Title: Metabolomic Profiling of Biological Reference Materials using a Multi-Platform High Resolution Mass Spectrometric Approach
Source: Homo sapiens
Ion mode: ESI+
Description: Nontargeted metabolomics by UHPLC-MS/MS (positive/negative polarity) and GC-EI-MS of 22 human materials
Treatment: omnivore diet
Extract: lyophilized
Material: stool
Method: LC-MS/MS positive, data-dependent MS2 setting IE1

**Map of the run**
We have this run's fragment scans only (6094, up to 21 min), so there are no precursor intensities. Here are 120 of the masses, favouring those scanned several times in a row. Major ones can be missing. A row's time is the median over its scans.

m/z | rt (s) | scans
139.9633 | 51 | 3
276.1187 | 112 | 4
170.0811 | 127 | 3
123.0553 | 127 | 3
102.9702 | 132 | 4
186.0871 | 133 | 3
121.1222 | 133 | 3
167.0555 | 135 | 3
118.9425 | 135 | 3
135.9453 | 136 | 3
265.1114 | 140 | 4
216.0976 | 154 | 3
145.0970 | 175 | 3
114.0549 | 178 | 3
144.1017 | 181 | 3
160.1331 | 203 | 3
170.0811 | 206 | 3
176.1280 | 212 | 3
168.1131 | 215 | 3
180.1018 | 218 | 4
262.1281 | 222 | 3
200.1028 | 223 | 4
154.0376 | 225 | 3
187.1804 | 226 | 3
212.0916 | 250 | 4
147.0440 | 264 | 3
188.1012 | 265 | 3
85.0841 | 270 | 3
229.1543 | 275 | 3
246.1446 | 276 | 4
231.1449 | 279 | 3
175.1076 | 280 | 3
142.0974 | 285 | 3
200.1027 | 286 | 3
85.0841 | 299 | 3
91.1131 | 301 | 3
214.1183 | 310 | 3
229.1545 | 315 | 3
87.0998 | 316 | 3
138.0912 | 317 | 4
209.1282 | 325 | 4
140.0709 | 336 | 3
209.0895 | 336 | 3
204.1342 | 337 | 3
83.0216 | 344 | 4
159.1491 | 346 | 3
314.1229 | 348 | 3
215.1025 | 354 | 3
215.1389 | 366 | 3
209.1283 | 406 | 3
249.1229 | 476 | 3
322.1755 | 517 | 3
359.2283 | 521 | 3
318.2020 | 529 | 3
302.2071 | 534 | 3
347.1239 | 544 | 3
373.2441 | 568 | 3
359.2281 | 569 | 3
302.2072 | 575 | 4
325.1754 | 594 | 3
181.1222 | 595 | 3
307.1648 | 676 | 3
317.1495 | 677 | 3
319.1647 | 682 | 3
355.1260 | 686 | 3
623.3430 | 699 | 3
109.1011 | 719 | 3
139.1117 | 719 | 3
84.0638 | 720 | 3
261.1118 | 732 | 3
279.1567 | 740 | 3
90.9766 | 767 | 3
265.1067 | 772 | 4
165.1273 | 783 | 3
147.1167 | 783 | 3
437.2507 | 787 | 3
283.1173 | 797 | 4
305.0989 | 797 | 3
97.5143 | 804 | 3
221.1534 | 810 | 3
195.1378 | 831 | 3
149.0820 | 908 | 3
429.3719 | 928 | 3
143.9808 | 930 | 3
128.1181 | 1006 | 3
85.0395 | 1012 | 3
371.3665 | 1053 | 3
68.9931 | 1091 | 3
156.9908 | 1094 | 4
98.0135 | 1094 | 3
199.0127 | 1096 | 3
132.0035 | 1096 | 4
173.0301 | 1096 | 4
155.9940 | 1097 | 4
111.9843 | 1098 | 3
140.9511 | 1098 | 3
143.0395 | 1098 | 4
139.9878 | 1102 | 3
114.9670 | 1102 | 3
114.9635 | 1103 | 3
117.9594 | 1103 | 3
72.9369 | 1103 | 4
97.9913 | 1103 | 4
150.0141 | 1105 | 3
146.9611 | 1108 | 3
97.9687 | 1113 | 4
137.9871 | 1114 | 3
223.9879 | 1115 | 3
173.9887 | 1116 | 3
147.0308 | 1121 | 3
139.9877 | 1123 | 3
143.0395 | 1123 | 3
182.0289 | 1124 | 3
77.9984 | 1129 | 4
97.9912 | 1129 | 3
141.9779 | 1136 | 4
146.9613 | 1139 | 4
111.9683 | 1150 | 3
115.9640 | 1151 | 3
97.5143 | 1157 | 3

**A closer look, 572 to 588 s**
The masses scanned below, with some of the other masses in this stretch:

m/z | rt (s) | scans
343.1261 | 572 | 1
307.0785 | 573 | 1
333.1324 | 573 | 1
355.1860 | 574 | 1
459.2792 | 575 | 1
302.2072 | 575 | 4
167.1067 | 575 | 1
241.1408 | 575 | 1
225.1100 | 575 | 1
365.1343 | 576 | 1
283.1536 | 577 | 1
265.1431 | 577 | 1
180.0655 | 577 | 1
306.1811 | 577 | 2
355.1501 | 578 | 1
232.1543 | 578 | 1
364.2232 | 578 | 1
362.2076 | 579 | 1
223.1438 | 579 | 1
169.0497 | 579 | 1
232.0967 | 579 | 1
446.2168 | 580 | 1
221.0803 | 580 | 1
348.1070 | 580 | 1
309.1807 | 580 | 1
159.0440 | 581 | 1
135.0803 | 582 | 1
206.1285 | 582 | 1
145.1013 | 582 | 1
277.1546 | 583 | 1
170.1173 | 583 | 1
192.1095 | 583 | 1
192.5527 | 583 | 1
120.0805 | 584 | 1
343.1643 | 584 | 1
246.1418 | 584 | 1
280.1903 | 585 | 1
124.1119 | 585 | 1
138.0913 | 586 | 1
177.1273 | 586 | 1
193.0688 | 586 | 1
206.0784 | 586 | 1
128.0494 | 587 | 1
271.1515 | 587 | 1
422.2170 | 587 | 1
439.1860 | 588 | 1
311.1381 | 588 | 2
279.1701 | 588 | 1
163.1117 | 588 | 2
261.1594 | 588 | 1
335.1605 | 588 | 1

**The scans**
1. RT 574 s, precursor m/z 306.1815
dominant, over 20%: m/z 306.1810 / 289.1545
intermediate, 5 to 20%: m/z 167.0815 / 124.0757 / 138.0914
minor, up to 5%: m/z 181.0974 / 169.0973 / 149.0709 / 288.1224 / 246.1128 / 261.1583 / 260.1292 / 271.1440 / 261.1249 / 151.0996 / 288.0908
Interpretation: Ion formula C16H24N3O3+; adduct and structure open. (p = 0.98).
Peak assignments:
  124.0757 = C7H10NO+
  138.0914 = C8H12NO+
  149.0709 = C8H9N2O+
  167.0815 = C8H11N2O2+
  169.0973 = C8H13N2O2+
  181.0974 = C9H13N2O2+
  246.1128 = C14H16NO3+ (loss of C2H8N2)
  271.1440 = C16H19N2O2+ (loss of H2O + NH3)
  289.1545 = C16H21N2O3+ (loss of NH3)
  306.1810 = precursor

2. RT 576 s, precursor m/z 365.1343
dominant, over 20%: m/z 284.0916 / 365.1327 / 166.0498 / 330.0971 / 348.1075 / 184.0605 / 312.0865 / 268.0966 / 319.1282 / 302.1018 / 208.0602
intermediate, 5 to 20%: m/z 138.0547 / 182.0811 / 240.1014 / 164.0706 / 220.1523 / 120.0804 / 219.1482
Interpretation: Ion formula probably C17H21N2O7+. (p = 0.63).
Peak assignments:
  120.0804 = C8H10N+
  138.0547 = C7H8NO2+
  164.0706 = C9H10NO2+
  166.0498 = C8H8NO3+
  182.0811 = C9H12NO3+
  184.0605 = C8H10NO4+
  208.0602 = C10H10NO4+
  219.1482 = C13H19N2O+
  240.1014 = C15H14NO2+
  268.0966 = C16H14NO3+
  284.0916 = C16H14NO4+
  302.1018 = C16H16NO5+ (loss of CH5NO2)
  312.0865 = C17H14NO5+ (loss of 2 H2O + NH3)
  319.1282 = C16H19N2O5+ (loss of CH2O2)
  330.0971 = C17H16NO6+ (loss of H2O + NH3)
  348.1075 = C17H18NO7+ (loss of NH3)
  365.1327 = precursor

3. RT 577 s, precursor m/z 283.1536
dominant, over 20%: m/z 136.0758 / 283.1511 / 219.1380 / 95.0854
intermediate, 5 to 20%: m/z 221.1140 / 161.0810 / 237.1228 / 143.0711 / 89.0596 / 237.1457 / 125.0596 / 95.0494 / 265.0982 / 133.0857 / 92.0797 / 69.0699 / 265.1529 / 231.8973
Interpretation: Mass differences fit CH2O2 + H2O to 219.1380. Low-mass fragments fit 161.0810 C7H13O4+, 136.0758 C8H10NO+, 133.0857 C6H13O3+, 125.0596 C7H9O2+, 95.0854 C7H11+, 95.0494 C6H7O+, 89.0596 C4H9O2+, 69.0699 C5H9+.

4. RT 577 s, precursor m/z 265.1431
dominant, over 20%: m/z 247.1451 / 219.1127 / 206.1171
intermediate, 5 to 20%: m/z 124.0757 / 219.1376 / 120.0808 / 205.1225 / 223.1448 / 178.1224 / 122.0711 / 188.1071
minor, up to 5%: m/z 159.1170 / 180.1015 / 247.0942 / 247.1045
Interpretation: Ion formula probably C15H21O4+. This spectrum alone may not be enough to confirm it. Much of the strong signal is not assigned to this ion.

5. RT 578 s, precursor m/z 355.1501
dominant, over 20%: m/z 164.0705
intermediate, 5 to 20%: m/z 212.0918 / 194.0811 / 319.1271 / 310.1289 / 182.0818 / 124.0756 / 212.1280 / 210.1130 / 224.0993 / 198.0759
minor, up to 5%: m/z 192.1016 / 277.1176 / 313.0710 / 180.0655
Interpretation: Candidate ion formulas, none certain: C16H23N2O7+, score 0.23. Mass differences fit CH3NO to 310.1289. Low-mass fragments fit 124.0756 C7H10NO+.

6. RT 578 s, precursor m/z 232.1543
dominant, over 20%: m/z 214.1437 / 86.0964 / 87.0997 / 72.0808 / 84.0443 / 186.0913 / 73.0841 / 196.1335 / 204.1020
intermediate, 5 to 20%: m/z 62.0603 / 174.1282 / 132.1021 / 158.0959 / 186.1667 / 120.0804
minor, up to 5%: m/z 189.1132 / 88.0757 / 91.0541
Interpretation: Ion formula C11H22NO4+; adduct and structure open. (p = 0.95).
Peak assignments:
  62.0603 = C2H8NO+
  72.0808 = C4H10N+
  84.0443 = C4H6NO+
  86.0964 = C5H12N+
  88.0757 = C4H10NO+
  91.0541 = C7H7+
  120.0804 = C8H10N+
  132.1021 = C6H14NO2+
  196.1335 = C11H18NO2+ (loss of 2 H2O)
  214.1437 = C11H20NO3+ (loss of H2O)

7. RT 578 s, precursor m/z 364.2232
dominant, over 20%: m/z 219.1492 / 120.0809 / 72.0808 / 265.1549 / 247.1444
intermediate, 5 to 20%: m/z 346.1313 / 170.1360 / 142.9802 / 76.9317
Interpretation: Tentatively Val-Phe-Val, CC(C)C(N)C(=O)NC(Cc1ccccc1)C(=O)NC(C(=O)O)C(C)C or a related isomer (C19H29N3O4, [M+H]+). (p = 0.52). Likely class: Polypeptides.
Peak assignments:
  72.0808 = C4H10N+
  120.0809 = C8H10N+
  219.1492 = C13H19N2O+
  247.1444 = C14H19N2O2+
  265.1549 = C14H21N2O3+ (loss of C5H9NO)

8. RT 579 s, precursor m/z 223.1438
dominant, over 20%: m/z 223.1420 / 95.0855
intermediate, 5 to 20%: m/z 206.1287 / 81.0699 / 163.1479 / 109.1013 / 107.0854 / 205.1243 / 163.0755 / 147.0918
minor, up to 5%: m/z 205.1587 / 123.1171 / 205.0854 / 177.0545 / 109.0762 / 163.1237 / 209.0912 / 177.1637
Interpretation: Mass differences fit C2H4O2 to 163.1237. Low-mass fragments fit 147.0918 C9H11N2+, 123.1171 C9H15+, 109.1013 C8H13+, 109.0762 C6H9N2+, 107.0854 C8H11+, 95.0855 C7H11+, 81.0699 C6H9+.

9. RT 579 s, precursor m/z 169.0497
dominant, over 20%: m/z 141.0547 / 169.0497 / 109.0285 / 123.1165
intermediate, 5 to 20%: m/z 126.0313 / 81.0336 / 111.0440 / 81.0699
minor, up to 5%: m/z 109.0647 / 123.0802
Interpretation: Ion C8H9O4+, likely [M+H]+ of C8H8O4; structure open. (p = 0.81).
Peak assignments:
  81.0336 = C5H5O+ (loss of C3H4O3)
  81.0699 = C6H9+ (loss of C2O4)
  109.0285 = C6H5O2+ (loss of C2H4O2)
  111.0440 = C6H7O2+ (loss of C2H2O2)
  126.0313 = C6H6O3+•
  141.0547 = C7H9O3+ (loss of CO)
  169.0497 = precursor

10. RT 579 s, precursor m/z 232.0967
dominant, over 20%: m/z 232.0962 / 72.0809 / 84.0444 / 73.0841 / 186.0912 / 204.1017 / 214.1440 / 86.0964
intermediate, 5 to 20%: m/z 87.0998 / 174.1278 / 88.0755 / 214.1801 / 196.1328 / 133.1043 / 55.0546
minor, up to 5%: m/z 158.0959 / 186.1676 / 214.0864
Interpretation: Ion formula probably C13H14NO3+.

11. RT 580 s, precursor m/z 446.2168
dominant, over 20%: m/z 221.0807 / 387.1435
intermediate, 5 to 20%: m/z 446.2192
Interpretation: Ion formula C24H32NO7+; adduct and structure open. (p = 0.90).
Peak assignments:
  221.0807 = C12H13O4+
  387.1435 = C21H23O7+ (loss of C3H9N)
  446.2192 = precursor

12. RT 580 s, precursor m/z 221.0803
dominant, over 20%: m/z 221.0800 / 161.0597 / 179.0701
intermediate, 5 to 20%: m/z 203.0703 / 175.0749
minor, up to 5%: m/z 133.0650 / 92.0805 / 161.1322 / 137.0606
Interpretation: Ion C12H13O4+, likely [M+H]+ of C12H12O4; structure open. (p = 0.73).
Peak assignments:
  133.0650 = C9H9O+ (loss of C3H4O3)
  137.0606 = C8H9O2+ (loss of C4H4O2)
  161.0597 = C10H9O2+ (loss of C2H4O2)
  175.0749 = C11H11O2+ (loss of CH2O2)
  179.0701 = C10H11O3+ (loss of C2H2O)
  203.0703 = C12H11O3+ (loss of H2O)
  221.0800 = precursor
Structure candidates for C12H12O4 [M+H]+, most likely first:
  2-(6-methoxy-3-oxo-1,2-dihydroinden-1-yl)acetic acid, COc1ccc2c(c1)C(CC(=O)O)CC2=O: 0.07
  3-acetyl-6-methoxy-3,4-dihydroisochromen-1-one, COc1ccc2c(c1)CC(C(C)=O)OC2=O: 0.04
  none of these: 0.89

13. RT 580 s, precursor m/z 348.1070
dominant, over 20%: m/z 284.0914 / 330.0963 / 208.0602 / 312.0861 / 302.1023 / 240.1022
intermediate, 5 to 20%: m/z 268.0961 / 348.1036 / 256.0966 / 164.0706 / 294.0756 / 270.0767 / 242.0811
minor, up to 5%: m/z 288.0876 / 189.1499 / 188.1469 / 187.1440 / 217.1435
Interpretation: Ion formula C17H18NO7+; adduct and structure open. (p = 1.00).
Peak assignments:
  164.0706 = C9H10NO2+
  208.0602 = C10H10NO4+
  240.1022 = C15H14NO2+
  242.0811 = C14H12NO3+
  256.0966 = C15H14NO3+ (loss of C2H4O4)
  268.0961 = C16H14NO3+ (loss of CH4O4)
  270.0767 = C15H12NO4+ (loss of C2H6O3)
  284.0914 = C16H14NO4+ (loss of CH2O2 + H2O)
  288.0876 = C15H14NO5+ (loss of C2H4O2)
  294.0756 = C17H12NO4+ (loss of 3 H2O)
  302.1023 = C16H16NO5+ (loss of CH2O2)
  312.0861 = C17H14NO5+ (loss of 2 H2O)
  330.0963 = C17H16NO6+ (loss of H2O)
  348.1036 = precursor

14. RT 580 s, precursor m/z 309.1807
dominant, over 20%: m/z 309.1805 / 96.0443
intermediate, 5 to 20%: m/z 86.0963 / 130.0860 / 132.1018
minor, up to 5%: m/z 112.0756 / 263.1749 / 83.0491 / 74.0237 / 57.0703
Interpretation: Ion formula probably C16H25N2O4+. (p = 0.71). Likely class: Carboxylic acids and derivatives.
Peak assignments:
  57.0703 = C4H9+
  74.0237 = C2H4NO2+
  83.0491 = C5H7O+
  86.0963 = C5H12N+
  96.0443 = C5H6NO+
  112.0756 = C6H10NO+
  130.0860 = C6H12NO2+
  132.1018 = C6H14NO2+
  263.1749 = C15H23N2O2+ (loss of CH2O2)
  309.1805 = precursor

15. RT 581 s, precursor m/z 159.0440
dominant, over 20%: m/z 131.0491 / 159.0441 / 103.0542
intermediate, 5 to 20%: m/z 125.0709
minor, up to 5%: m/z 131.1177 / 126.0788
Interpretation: Ion formula C10H7O2+; adduct and structure open. (p = 1.00).
Peak assignments:
  103.0542 = C8H7+ (loss of C2O2)
  131.0491 = C9H7O+ (loss of CO)
  159.0441 = precursor
Structure candidates for C10H6O2 [M+H]+, most likely first:
  1,2-Naphthoquinone, O=C1C=Cc2ccccc2C1=O: 0.21
  1,4-Naphthoquinone, O=C1C=CC(=O)c2ccccc21: 0.07
  3-methylideneindene-1,2-dione, C=C1C(=O)C(=O)c2ccccc21: 0.05
  none of these: 0.67

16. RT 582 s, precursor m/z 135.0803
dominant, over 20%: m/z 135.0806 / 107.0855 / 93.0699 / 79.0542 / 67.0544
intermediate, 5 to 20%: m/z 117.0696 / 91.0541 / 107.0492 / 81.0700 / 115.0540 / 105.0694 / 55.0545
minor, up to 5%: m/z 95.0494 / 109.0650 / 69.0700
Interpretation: Ion formula C9H11O+; adduct and structure open. (p = 1.00).
Peak assignments:
  55.0545 = C4H7+ (loss of C5H4O)
  67.0544 = C5H7+ (loss of C4H4O)
  69.0700 = C5H9+ (loss of C4H2O)
  79.0542 = C6H7+ (loss of C3H4O)
  81.0700 = C6H9+ (loss of C3H2O)
  91.0541 = C7H7+ (loss of C2H4O)
  93.0699 = C7H9+ (loss of C2H2O)
  95.0494 = C6H7O+ (loss of C3H4)
  105.0694 = C8H9+ (loss of CH2O)
  107.0492 = C7H7O+ (loss of C2H4)
  107.0855 = C8H11+ (loss of CO)
  109.0650 = C7H9O+ (loss of C2H2)
  117.0696 = C9H9+ (loss of H2O)
  135.0806 = precursor

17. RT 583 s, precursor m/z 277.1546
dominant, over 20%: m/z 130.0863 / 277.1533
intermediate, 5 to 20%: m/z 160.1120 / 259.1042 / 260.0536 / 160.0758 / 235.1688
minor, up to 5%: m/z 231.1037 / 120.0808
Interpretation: Ion formula probably C15H21N2O3+. (p = 0.74). Likely class: Carboxylic acids and derivatives.
Peak assignments:
  120.0808 = C8H10N+
  130.0863 = C6H12NO2+
  160.0758 = C10H10NO+
  160.1120 = C11H14N+
  277.1533 = precursor
Structure candidates for C15H20N2O3 [M+H]+, most likely first:
  NC(Cc1ccccc1)C(=O)N1CCCCC1C(=O)O: 0.06
  CC1(C(=O)O)CCCN1C(=O)C(N)Cc1ccccc1: 0.05
  CC(C(=O)O)N1C(=O)C(Cc2ccccc2)NC1(C)C: 0.04
  none of these: 0.85

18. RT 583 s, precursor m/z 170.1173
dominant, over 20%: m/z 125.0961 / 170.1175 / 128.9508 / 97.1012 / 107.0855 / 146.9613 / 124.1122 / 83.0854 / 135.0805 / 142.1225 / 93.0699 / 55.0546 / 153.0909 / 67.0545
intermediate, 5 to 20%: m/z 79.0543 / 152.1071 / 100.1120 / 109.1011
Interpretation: Ion formula C9H16NO2+; adduct and structure open. (p = 0.99).
Peak assignments:
  55.0546 = C4H7+
  67.0545 = C5H7+
  79.0543 = C6H7+ (loss of C3H9NO2)
  83.0854 = C6H11+ (loss of C3H5NO2)
  93.0699 = C7H9+ (loss of C2H7NO2)
  97.1012 = C7H13+ (loss of C2H3NO2)
  100.1120 = C6H14N+ (loss of C3H2O2)
  107.0855 = C8H11+ (loss of CH5NO2)
  109.1011 = C8H13+ (loss of CH3NO2)
  124.1122 = C8H14N+ (loss of CH2O2)
  125.0961 = C8H13O+ (loss of CH3NO)
  135.0805 = C9H11O+ (loss of H2O + NH3)
  142.1225 = C8H16NO+ (loss of CO)
  152.1071 = C9H14NO+ (loss of H2O)
  153.0909 = C9H13O2+ (loss of NH3)
  170.1175 = precursor

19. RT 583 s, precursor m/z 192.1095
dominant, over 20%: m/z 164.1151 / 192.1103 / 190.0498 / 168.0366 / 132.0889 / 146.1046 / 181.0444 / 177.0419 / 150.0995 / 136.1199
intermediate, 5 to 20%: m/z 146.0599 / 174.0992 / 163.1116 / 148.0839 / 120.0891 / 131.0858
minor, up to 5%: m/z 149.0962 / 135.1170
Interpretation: Ion formula probably C12H15O2+. The selected precursor is its M+1 isotope peak.

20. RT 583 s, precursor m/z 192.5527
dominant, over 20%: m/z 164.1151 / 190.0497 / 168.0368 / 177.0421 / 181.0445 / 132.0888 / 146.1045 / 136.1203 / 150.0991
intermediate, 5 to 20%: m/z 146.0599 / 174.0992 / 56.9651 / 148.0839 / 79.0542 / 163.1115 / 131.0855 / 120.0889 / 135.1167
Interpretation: No annotation.

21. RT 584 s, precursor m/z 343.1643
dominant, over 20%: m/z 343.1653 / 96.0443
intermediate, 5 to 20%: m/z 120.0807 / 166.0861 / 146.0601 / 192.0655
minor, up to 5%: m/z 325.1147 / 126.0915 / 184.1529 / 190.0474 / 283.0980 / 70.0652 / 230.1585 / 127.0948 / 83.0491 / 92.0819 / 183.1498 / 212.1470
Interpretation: Ion C19H23N2O4+, likely [M+H]+ of C19H22N2O4; structure open. (p = 0.82). Likely class: Carboxylic acids and derivatives.
Peak assignments:
  70.0652 = C4H8N+
  83.0491 = C5H7O+
  96.0443 = C5H6NO+
  120.0807 = C8H10N+
  126.0915 = C7H12NO+
  146.0601 = C9H8NO+
  166.0861 = C9H12NO2+
  192.0655 = C10H10NO3+
  343.1653 = precursor

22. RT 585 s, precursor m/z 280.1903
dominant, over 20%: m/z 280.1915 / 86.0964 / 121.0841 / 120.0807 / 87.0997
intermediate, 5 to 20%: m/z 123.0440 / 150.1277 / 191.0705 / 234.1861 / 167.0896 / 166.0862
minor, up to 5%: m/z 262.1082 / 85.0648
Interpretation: Ion formula C16H26NO3+; adduct and structure open. (p = 0.98). Likely class: Carboxylic acids and derivatives.
Peak assignments:
  85.0648 = C5H9O+
  86.0964 = C5H12N+
  120.0807 = C8H10N+
  123.0440 = C7H7O2+
  150.1277 = C10H16N+
  166.0862 = C9H12NO2+
  234.1861 = C15H24NO+ (loss of CH2O2)
  280.1915 = precursor

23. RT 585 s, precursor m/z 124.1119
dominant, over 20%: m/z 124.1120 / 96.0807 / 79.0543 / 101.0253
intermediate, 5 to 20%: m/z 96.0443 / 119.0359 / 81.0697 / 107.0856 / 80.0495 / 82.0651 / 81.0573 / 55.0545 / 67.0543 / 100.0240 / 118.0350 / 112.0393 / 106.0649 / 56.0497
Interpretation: Ion formula C8H14N+; adduct and structure open. (p = 0.99).
Peak assignments:
  55.0545 = C4H7+ (loss of C4H7N)
  56.0497 = C3H6N+ (loss of C5H8)
  67.0543 = C5H7+ (loss of C3H7N)
  79.0543 = C6H7+ (loss of C2H7N)
  80.0495 = C5H6N+ (loss of C3H8)
  81.0697 = C6H9+ (loss of C2H5N)
  82.0651 = C5H8N+ (loss of C3H6)
  96.0807 = C6H10N+ (loss of C2H4)
  107.0856 = C8H11+ (loss of NH3)
  124.1120 = precursor

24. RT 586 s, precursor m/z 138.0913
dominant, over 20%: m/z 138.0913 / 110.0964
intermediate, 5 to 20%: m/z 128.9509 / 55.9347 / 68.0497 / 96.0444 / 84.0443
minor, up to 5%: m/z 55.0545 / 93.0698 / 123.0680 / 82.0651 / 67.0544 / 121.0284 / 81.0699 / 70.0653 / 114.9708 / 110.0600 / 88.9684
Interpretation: Ion formula C8H12NO+; adduct and structure open. (p = 0.98).
Peak assignments:
  55.0545 = C4H7+ (loss of C4H5NO)
  67.0544 = C5H7+ (loss of C3H5NO)
  68.0497 = C4H6N+ (loss of C4H6O)
  70.0653 = C4H8N+ (loss of C4H4O)
  81.0699 = C6H9+ (loss of C2H3NO)
  82.0651 = C5H8N+ (loss of C3H4O)
  84.0443 = C4H6NO+ (loss of C4H6)
  93.0698 = C7H9+ (loss of CH3NO)
  96.0444 = C5H6NO+ (loss of C3H6)
  110.0600 = C6H8NO+ (loss of C2H4)
  110.0964 = C7H12N+ (loss of CO)
  138.0913 = precursor

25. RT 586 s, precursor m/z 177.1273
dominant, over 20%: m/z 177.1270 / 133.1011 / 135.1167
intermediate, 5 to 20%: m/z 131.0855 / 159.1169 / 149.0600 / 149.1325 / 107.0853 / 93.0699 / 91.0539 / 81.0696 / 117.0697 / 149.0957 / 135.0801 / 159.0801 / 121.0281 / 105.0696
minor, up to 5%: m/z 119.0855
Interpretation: Ion formula C12H17O+; adduct and structure open. (p = 1.00).
Peak assignments:
  81.0696 = C6H9+ (loss of C6H8O)
  91.0539 = C7H7+ (loss of C5H10O)
  93.0699 = C7H9+ (loss of C5H8O)
  105.0696 = C8H9+ (loss of C4H8O)
  107.0853 = C8H11+ (loss of C4H6O)
  117.0697 = C9H9+ (loss of C3H8O)
  119.0855 = C9H11+ (loss of C3H6O)
  131.0855 = C10H11+ (loss of C2H6O)
  133.1011 = C10H13+ (loss of C2H4O)
  135.0801 = C9H11O+ (loss of C3H6)
  135.1167 = C10H15+ (loss of C2H2O)
  149.0957 = C10H13O+ (loss of C2H4)
  149.1325 = C11H17+ (loss of CO)
  159.1169 = C12H15+ (loss of H2O)
  177.1270 = precursor

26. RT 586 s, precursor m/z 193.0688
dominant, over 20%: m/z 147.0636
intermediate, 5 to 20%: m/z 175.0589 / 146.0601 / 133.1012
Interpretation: Reads as siloxane background ion. (p = 0.95)

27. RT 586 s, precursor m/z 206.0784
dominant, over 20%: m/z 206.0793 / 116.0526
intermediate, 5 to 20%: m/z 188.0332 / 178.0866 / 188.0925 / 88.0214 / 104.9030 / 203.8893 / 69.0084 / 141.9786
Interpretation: Ion formula C9H13NNaO3+; adduct and structure open. This ion alone may not settle the call.

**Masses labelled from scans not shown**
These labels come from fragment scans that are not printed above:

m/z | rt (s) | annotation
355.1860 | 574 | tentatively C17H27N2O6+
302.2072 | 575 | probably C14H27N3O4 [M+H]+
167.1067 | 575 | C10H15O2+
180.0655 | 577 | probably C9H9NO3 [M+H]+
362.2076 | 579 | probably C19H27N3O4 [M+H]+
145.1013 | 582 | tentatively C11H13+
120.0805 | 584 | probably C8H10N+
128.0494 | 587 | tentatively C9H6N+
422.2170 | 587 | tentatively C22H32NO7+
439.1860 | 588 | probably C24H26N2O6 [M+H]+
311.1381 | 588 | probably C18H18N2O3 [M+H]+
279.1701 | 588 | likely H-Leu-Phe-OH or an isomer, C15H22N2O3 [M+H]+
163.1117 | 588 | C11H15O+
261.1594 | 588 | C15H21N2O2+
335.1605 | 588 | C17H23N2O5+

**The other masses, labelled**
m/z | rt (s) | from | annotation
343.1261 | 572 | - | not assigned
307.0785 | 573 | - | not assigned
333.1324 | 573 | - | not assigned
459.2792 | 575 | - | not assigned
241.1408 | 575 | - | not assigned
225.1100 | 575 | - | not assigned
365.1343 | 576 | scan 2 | tentatively C17H21N2O7+
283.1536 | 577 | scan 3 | not assigned
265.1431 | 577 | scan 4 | tentatively C15H21O4+ (the spectrum may be mixed)
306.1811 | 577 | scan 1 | C16H24N3O3+
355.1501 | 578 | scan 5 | not assigned
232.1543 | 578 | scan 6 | C11H22NO4+
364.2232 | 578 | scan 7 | tentatively Val-Phe-Val or an isomer, C19H29N3O4 [M+H]+
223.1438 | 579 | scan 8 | not assigned
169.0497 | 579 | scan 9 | probably C8H8O4 [M+H]+
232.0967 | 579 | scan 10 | tentatively C13H14NO3+
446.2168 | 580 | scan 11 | C24H32NO7+
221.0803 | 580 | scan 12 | probably C12H12O4 [M+H]+
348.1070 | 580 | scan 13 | C17H18NO7+
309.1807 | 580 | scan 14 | tentatively C16H25N2O4+
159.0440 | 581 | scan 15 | C10H7O2+
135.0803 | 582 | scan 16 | C9H11O+
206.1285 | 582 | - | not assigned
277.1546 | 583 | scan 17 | tentatively C15H21N2O3+
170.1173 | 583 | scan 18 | C9H16NO2+
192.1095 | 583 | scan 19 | perhaps an isotope peak of C12H15O2+
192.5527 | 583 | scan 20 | not assigned
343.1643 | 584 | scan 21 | probably C19H22N2O4 [M+H]+
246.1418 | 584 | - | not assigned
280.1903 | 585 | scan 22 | C16H26NO3+
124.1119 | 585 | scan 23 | C8H14N+
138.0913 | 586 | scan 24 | C8H12NO+
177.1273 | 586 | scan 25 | C12H17O+
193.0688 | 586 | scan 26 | probably a siloxane background ion
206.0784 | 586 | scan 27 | probably C9H13NNaO3+
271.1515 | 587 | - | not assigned